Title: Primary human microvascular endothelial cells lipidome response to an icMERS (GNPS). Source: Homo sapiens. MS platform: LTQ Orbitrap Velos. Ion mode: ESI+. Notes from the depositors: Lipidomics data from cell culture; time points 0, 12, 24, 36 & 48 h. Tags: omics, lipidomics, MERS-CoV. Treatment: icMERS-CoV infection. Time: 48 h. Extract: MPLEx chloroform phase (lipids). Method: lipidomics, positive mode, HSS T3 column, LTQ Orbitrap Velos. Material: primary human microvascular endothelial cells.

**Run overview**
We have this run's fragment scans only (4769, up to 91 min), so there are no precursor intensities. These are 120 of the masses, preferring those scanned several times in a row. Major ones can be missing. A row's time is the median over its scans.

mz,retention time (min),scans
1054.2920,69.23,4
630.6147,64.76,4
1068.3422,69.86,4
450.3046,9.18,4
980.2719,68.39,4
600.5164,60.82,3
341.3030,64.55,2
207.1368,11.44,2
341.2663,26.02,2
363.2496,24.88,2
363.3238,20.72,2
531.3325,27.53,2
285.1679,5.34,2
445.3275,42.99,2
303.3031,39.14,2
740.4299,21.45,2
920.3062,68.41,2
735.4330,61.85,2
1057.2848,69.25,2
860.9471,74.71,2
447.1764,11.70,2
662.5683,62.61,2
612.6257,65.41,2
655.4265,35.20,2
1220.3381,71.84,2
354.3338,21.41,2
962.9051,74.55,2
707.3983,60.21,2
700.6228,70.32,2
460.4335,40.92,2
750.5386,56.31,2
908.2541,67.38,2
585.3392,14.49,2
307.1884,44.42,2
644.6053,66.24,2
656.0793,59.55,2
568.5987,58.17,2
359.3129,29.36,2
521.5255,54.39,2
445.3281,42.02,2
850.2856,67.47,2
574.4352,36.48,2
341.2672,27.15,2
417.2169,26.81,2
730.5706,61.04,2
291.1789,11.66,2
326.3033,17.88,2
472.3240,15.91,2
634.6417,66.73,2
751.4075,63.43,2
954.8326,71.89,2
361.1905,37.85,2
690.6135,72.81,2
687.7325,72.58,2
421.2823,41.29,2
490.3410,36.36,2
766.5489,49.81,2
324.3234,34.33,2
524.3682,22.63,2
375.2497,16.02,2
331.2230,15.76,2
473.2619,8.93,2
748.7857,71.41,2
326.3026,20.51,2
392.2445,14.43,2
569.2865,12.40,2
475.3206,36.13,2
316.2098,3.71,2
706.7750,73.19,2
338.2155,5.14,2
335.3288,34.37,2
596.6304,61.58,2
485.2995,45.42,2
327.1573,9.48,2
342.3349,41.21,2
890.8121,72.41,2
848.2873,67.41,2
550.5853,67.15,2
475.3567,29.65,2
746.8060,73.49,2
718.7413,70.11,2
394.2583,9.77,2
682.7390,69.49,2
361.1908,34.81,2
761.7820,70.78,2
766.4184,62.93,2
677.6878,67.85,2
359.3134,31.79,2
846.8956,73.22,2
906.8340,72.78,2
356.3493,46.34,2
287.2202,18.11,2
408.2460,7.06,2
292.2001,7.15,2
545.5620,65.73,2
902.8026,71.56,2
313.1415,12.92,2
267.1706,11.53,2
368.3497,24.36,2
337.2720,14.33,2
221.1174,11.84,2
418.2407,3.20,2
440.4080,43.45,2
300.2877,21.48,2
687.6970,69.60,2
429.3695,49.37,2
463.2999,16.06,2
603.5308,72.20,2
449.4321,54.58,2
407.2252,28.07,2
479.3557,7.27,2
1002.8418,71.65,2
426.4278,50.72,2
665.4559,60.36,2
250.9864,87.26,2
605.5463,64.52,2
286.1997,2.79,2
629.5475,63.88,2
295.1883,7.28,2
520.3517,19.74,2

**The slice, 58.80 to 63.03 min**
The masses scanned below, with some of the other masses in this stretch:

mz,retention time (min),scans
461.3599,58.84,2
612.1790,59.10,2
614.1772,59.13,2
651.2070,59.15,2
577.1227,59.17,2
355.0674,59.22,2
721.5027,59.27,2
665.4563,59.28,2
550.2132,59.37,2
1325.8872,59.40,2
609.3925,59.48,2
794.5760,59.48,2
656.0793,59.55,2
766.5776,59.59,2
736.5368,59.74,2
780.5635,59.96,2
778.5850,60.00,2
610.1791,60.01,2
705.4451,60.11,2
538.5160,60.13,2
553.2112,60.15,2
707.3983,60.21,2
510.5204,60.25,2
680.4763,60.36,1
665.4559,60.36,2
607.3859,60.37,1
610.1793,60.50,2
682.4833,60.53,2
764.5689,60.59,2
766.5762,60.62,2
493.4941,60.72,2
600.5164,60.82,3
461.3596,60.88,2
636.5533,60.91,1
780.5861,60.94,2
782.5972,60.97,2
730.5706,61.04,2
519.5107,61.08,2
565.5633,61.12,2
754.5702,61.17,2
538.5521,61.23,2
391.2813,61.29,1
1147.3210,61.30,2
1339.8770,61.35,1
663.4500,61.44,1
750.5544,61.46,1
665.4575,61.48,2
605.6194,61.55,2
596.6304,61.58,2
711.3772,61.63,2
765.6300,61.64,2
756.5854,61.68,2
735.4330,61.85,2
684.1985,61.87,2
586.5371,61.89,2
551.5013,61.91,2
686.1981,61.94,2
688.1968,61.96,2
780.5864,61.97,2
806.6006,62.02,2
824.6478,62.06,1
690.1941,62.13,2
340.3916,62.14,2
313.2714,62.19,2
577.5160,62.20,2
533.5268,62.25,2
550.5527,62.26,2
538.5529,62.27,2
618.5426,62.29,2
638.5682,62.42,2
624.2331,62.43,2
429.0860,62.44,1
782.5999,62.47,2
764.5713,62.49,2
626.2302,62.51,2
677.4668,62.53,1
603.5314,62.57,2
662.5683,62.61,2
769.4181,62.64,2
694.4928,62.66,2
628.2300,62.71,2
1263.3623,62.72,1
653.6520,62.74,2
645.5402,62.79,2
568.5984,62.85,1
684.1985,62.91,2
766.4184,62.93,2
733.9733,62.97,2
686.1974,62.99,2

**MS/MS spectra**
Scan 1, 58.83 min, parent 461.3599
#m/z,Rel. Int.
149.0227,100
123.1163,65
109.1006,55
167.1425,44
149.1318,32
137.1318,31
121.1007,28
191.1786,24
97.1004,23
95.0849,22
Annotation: Composition C29H49O4+; not identified further.
Peak formulas, by exact mass:
- 95.0849 C7H11+
- 97.1004 C7H13+
- 109.1006 C8H13+
- 121.1007 C9H13+
- 123.1163 C9H15+
- 137.1318 C10H17+
- 149.0227 C8H5O3+
- 149.1318 C11H17+
- 167.1425 C11H19O+
- 191.1786 C14H23+

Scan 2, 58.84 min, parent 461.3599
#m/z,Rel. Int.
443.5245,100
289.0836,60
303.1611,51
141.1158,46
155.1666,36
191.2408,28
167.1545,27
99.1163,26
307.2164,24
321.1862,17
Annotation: Composition C29H49O4+; not identified further. A better scan would help confirm this. Some main peaks are unassigned, so the spectrum may be mixed.

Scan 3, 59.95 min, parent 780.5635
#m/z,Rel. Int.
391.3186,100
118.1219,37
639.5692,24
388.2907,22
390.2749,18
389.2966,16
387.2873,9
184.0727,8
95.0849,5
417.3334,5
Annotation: Low-mass fragments fit 118.1219 C6H16NO+, 95.0849 C7H11+. Formula: undetermined. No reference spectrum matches.

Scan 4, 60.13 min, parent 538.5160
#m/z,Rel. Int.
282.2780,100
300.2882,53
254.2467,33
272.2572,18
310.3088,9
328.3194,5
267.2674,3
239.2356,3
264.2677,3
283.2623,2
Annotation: C34H68NO3+; most likely C34H67NO3 as [M+H]+. No structure assigned. Class: Fatty Acyls.
Peak formulas, by exact mass:
- 254.2467 C16H32NO+
- 272.2572 C16H34NO2+
- 282.2780 C18H36NO+
- 300.2882 C18H38NO2+
- 310.3088 C20H40NO+
- 328.3194 C20H42NO2+
Structure candidates for C34H67NO3 [M+H]+, most likely first:
- 2-(hexadecanoylamino)ethyl hexadecanoate, CCCCCCCCCCCCCCCC(=O)NCCOC(=O)CCCCCCCCCCCCCCC (25%)
- N-hexadecanoyl-N-(2-hydroxyethyl)hexadecanamide, CCCCCCCCCCCCCCCC(=O)N(CCO)C(=O)CCCCCCCCCCCCCCC (6%)
- something else (69%)

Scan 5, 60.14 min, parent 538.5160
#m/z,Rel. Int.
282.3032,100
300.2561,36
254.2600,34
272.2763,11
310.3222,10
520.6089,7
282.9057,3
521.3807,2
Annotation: Tentative composition C34H68NO3+. Some main peaks are unassigned, so the spectrum may be mixed.

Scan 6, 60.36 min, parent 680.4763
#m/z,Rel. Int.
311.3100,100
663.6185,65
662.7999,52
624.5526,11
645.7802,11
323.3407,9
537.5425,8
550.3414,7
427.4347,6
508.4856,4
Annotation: Composition C42H67NO4P+; not identified further. This ion alone may not settle the call. Some main peaks are unassigned, so the spectrum may be mixed.

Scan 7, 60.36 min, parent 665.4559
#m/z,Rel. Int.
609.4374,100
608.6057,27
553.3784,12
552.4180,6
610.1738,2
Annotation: [M+H]+ of C42H63O4P, probably Tris(2,4-di-tert-butylphenyl)phosphate, CC(C)(C)c1ccc(OP(=O)(Oc2ccc(C(C)(C)C)cc2C(C)(C)C)Oc2ccc(C(C)(C)C)cc2C(C)(C)C)c(C(C)(C)C)c1. The selected precursor is its M+2 isotope peak.

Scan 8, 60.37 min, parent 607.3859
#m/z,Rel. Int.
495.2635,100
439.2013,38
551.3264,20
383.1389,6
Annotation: C38H56O4P+; most likely C38H55O4P as [M+H]+. No structure assigned. Class: Organic phosphoric acids and derivatives.
Peak formulas, by exact mass:
- 383.1389 C22H24O4P+
- 439.2013 C26H32O4P+
- 495.2635 C30H40O4P+
- 551.3264 C34H48O4P+
Structure candidates for C38H55O4P [M+H]+, most likely first:
- CC(C)(C)c1ccc(OP(=O)(Oc2ccc(C(C)(C)C)cc2C(C)(C)C)Oc2ccc(C(C)(C)C)cc2C(C)(C)C)cc1 (in silico) (16%)
- (2-tert-butylphenyl) bis(2,4-ditert-butylphenyl) phosphate, CC(C)(C)c1ccc(OP(=O)(Oc2ccccc2C(C)(C)C)Oc2ccc(C(C)(C)C)cc2C(C)(C)C)c(C(C)(C)C)c1 (4%)
- something else (80%)

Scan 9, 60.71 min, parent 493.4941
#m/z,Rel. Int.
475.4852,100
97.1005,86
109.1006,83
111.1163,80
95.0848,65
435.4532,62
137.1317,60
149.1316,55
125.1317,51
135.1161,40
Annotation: Formula only (level 4): ion C33H65O2+; adduct uncertain.
Peak formulas, by exact mass:
- 95.0848 C7H11+
- 97.1005 C7H13+
- 109.1006 C8H13+
- 111.1163 C8H15+
- 125.1317 C9H17+
- 135.1161 C10H15+
- 137.1317 C10H17+
- 149.1316 C11H17+
- 435.4532 C30H59O+
- 475.4852 C33H63O+

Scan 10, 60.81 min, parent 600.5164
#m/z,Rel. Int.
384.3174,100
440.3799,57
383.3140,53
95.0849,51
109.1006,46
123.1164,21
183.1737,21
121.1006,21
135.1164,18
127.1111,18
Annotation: Lipid: TG 32:0 (C35H66O6, [M+NH4]+).
Peak formulas, by exact mass:
- 95.0849 C7H11+
- 109.1006 C8H13+
- 121.1006 C9H13+
- 123.1164 C9H15+
- 127.1111 C8H15O+
- 135.1164 C10H15+
- 183.1737 C12H23O+
- 383.3140 C23H43O4+

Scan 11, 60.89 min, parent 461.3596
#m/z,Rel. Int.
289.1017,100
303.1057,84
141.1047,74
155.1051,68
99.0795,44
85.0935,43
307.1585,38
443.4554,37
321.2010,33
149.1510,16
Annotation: Tentative composition C29H49O4+. Some main peaks are unassigned, so the spectrum may be mixed.

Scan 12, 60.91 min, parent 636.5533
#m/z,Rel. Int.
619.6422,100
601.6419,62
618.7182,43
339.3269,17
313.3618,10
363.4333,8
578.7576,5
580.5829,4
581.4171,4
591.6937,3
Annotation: Likely inorganic or metal-containing ion.

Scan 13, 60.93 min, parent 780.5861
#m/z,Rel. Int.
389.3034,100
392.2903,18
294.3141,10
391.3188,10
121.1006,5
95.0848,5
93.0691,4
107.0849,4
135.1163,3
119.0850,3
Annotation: Composition C45H83NO7P+; not identified further. Class: Glycerophospholipids.
Peak formulas, by exact mass:
- 93.0691 C7H9+
- 95.0848 C7H11+
- 121.1006 C9H13+
- 294.3141 C20H40N+
- 389.3034 C25H41O3+
- 391.3188 C25H43O3+
- 392.2903 C20H43NO4P+

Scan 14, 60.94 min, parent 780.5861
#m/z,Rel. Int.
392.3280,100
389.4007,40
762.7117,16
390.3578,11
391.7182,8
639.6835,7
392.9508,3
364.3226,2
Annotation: Tentative composition C45H83NO7P+.

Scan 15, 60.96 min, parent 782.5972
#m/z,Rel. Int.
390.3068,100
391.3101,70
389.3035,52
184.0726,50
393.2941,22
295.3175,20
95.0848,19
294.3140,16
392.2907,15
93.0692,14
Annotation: Low-mass fragments fit 95.0848 C7H11+, 93.0692 C7H9+. Formula: undetermined. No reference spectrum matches.

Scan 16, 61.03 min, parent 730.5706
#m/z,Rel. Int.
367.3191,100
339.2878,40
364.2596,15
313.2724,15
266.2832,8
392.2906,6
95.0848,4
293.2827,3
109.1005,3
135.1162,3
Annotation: Composition C41H81NO7P+; not identified further. Class: Glycerophospholipids.
Peak formulas, by exact mass:
- 266.2832 C18H36N+
- 313.2724 C19H37O3+
- 339.2878 C21H39O3+
- 364.2596 C18H39NO4P+
- 367.3191 C23H43O3+
- 392.2906 C20H43NO4P+

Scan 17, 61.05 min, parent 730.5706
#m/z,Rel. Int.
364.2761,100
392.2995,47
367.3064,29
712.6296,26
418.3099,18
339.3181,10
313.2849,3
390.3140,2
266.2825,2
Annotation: Composition C41H81NO7P+; not identified further. Class: Glycerophospholipids. A better scan would help confirm this.

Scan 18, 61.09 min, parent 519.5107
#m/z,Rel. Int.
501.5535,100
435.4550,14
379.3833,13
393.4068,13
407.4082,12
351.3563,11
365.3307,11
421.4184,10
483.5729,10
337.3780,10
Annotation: Tentative composition C35H67O2+. A better scan would help confirm this. Some main peaks are unassigned, so the spectrum may be mixed.

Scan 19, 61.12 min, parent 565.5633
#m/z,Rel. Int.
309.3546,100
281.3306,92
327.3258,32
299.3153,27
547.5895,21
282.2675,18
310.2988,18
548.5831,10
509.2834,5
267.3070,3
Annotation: Tentative composition C36H73N2O2+.

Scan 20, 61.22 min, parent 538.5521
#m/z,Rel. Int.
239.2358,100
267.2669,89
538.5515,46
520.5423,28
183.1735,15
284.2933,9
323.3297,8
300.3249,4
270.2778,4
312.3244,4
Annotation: C35H72NO2+; most likely C35H71NO2 as [M+H]+. No structure assigned.
Peak formulas, by exact mass:
- 183.1735 C12H23O+
- 239.2358 C16H31O+
- 267.2669 C18H35O+
- 270.2778 C17H36NO+
- 284.2933 C18H38NO+
- 300.3249 C19H42NO+
- 312.3244 C20H42NO+
- 323.3297 C22H43O+
- 520.5423 C35H70NO+
- 538.5515 C35H72NO2+ precursor

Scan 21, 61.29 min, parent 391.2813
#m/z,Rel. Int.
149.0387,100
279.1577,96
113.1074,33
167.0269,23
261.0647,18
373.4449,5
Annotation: Tentative composition C24H39O4+.
Peak formulas, by exact mass:
- 279.1577 C16H23O4+

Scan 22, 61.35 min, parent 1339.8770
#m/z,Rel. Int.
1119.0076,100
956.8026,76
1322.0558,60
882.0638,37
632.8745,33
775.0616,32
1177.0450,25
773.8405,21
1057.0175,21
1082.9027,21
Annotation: Tentative composition C68H127N2O23+. This ion alone may not settle the call. Some main peaks are unassigned, so the spectrum may be mixed.

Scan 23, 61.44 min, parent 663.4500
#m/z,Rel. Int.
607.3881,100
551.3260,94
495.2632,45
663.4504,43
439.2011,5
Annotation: [M+H]+ of C42H63O4P, probably Tris(2,4-di-tert-butylphenyl)phosphate, CC(C)(C)c1ccc(OP(=O)(Oc2ccc(C(C)(C)C)cc2C(C)(C)C)Oc2ccc(C(C)(C)C)cc2C(C)(C)C)c(C(C)(C)C)c1. Class: Organic phosphoric acids and derivatives.
Peak formulas, by exact mass:
- 439.2011 C26H32O4P+
- 495.2632 C30H40O4P+
- 551.3260 C34H48O4P+
- 607.3881 C38H56O4P+
- 663.4504 C42H64O4P+ precursor
Structure candidates for C42H63O4P [M+H]+, most likely first:
- Tris(2,4-di-tert-butylphenyl)phosphate, CC(C)(C)c1ccc(OP(=O)(Oc2ccc(C(C)(C)C)cc2C(C)(C)C)Oc2ccc(C(C)(C)C)cc2C(C)(C)C)c(C(C)(C)C)c1 (78%)
- something else (22%)

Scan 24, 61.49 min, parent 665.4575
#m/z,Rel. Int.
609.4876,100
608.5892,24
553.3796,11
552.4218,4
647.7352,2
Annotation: Tentative composition C42H64O4P+. The selected precursor is its M+2 isotope peak.

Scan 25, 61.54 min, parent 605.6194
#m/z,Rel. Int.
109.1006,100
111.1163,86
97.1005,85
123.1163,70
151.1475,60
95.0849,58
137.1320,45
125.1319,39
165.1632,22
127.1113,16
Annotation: C41H81O2+; most likely C41H80O2 as [M+H]+. No structure assigned.
Peak formulas, by exact mass:
- 95.0849 C7H11+
- 97.1005 C7H13+
- 109.1006 C8H13+
- 111.1163 C8H15+
- 123.1163 C9H15+
- 125.1319 C9H17+
- 127.1113 C8H15O+
- 137.1320 C10H17+
- 151.1475 C11H19+
- 165.1632 C12H21+

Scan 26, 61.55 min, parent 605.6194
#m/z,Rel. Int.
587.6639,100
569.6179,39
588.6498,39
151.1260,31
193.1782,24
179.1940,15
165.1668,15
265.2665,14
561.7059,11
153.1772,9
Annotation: Tentative composition C41H81O2+. A better scan would help confirm this. Some main peaks are unassigned, so the spectrum may be mixed.

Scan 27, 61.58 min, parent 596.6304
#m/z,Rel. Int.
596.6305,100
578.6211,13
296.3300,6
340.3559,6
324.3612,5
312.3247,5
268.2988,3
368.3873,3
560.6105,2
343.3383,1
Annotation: C39H82NO2+; most likely C39H81NO2 as [M+H]+. No structure assigned.
Peak formulas, by exact mass:
- 268.2988 C18H38N+
- 296.3300 C20H42N+
- 312.3247 C20H42NO+
- 324.3612 C22H46N+
- 340.3559 C22H46NO+
- 368.3873 C24H50NO+
- 560.6105 C39H78N+
- 578.6211 C39H80NO+
- 596.6305 C39H82NO2+ precursor

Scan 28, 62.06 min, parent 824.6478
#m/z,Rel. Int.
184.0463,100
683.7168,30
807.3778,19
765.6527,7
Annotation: Tentative composition C48H91NO7P+.

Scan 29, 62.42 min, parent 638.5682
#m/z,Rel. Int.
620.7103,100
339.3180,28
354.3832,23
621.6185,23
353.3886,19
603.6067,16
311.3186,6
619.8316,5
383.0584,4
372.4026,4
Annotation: Tentative composition C39H76NO5+. A better scan would help confirm this. Some main peaks are unassigned, so the spectrum may be mixed.

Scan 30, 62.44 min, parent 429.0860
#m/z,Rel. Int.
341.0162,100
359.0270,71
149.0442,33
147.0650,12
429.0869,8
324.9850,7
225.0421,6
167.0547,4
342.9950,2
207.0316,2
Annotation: Likely siloxane background ion.

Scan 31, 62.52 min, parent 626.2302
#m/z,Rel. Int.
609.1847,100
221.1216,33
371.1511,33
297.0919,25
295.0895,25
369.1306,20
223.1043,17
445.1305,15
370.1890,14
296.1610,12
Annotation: Likely siloxane background ion. A better scan would help confirm this.

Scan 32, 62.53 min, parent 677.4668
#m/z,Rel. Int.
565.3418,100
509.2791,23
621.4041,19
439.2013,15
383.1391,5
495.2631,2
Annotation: Tentative composition C43H66O4P+.
Peak formulas, by exact mass:
- 383.1391 C22H24O4P+
- 439.2013 C26H32O4P+
- 509.2791 C31H42O4P+
- 565.3418 C35H50O4P+
- 621.4041 C39H58O4P+

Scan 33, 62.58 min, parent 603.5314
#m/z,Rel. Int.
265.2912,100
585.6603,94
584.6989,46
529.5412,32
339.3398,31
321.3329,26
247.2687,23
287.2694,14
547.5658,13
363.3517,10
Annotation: Tentative composition C39H71O4+.

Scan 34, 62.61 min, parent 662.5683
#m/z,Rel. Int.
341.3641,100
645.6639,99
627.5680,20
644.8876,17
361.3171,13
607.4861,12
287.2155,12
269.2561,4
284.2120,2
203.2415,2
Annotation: Composition C41H76NO5+; not identified further. A better scan would help confirm this. Some main peaks are unassigned, so the spectrum may be mixed.

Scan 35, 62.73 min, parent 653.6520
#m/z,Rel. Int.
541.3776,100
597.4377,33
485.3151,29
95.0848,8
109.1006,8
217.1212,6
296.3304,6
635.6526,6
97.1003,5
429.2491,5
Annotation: Low-mass fragments fit 109.1006 C8H13+, 95.0848 C7H11+. Formula: undetermined. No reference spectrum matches.

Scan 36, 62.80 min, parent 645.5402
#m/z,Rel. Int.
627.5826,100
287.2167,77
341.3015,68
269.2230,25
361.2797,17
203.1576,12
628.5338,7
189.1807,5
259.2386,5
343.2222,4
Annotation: Tentative composition C41H73O5+. A better scan would help confirm this. Some main peaks are unassigned, so the spectrum may be mixed.

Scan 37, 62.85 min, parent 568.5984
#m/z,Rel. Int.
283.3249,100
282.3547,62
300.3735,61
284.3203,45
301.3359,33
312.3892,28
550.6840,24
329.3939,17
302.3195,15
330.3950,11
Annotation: Tentative composition C37H78NO2+. A better scan would help confirm this.

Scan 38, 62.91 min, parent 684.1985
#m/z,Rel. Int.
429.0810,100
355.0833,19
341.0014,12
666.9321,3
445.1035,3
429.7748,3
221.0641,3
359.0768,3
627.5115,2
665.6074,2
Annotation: Likely siloxane background ion. A better scan would help confirm this.

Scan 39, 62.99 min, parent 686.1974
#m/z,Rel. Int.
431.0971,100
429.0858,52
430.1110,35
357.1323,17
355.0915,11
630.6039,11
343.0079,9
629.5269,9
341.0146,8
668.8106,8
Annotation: Likely siloxane background ion. A better scan would help confirm this.

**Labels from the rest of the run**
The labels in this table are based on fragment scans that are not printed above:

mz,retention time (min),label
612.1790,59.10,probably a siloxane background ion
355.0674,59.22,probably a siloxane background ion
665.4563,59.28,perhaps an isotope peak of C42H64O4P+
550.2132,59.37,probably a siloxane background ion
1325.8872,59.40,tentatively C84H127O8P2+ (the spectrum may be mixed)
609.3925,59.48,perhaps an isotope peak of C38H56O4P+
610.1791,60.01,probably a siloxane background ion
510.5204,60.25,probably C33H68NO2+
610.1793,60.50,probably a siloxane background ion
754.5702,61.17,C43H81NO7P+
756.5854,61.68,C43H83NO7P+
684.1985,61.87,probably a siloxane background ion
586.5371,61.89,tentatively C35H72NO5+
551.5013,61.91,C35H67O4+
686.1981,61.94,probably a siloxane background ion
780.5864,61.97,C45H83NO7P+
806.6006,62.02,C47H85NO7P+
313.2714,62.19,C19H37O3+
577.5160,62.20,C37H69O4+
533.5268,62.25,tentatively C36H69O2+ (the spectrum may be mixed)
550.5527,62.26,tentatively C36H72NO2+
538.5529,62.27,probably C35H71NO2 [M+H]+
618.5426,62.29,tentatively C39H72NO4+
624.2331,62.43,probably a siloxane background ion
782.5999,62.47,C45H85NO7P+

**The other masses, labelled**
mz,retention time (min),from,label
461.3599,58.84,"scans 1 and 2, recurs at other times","C29H49O4+ (perhaps background, or a peak's tail)"
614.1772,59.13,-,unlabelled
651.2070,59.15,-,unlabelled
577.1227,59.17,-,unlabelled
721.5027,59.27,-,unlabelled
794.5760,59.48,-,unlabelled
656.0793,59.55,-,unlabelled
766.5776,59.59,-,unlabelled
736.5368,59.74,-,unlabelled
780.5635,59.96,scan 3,unlabelled
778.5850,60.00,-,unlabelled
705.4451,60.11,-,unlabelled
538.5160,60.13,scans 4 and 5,probably C34H67NO3 [M+H]+
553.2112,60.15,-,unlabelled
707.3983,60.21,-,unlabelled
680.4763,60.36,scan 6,probably C42H67NO4P+ (the spectrum may be mixed)
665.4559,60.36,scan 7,perhaps an isotope peak of C42H64O4P+
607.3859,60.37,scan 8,probably C38H55O4P [M+H]+
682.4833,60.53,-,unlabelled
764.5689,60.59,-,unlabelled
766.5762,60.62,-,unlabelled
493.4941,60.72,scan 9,C33H65O2+
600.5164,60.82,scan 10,"TG 32:0, C35H66O6 [M+NH4]+"
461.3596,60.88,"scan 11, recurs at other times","tentatively C29H49O4+ (the spectrum may be mixed) (perhaps background, or a peak's tail)"
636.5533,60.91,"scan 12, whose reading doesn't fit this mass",unlabelled
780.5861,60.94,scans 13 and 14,C45H83NO7P+
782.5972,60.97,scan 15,unlabelled
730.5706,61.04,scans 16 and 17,C41H81NO7P+
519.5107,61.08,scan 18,tentatively C35H67O2+ (the spectrum may be mixed)
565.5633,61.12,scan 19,tentatively C36H73N2O2+
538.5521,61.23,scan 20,probably C35H71NO2 [M+H]+
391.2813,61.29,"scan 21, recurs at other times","tentatively C24H39O4+ (perhaps background, or a peak's tail)"
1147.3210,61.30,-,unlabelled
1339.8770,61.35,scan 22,tentatively C68H127N2O23+ (the spectrum may be mixed)
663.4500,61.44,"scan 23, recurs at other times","likely Tris(2,4-di-tert-butylphenyl)phosphate, C42H63O4P [M+H]+, usually a lab contaminant (perhaps background, or a peak's tail)"
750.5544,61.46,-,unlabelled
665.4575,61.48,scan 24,perhaps an isotope peak of C42H64O4P+
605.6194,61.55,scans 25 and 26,probably C41H80O2 [M+H]+
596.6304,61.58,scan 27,probably C39H81NO2 [M+H]+
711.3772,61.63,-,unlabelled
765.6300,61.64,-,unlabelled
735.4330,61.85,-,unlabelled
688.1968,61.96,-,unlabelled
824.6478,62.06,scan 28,tentatively C48H91NO7P+
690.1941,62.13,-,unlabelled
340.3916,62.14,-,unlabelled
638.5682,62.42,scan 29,tentatively C39H76NO5+ (the spectrum may be mixed)
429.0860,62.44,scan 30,probably a siloxane background ion
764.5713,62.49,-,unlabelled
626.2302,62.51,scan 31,probably a siloxane background ion
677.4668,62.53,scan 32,tentatively C43H66O4P+
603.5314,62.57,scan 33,tentatively C39H71O4+
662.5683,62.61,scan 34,probably C41H76NO5+ (the spectrum may be mixed)
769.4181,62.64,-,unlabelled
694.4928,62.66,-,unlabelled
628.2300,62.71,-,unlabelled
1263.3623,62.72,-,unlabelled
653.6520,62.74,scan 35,unlabelled
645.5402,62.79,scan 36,tentatively C41H73O5+ (the spectrum may be mixed)
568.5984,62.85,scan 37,tentatively C37H78NO2+
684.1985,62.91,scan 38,probably a siloxane background ion
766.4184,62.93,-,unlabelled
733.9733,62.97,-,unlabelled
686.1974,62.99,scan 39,probably a siloxane background ion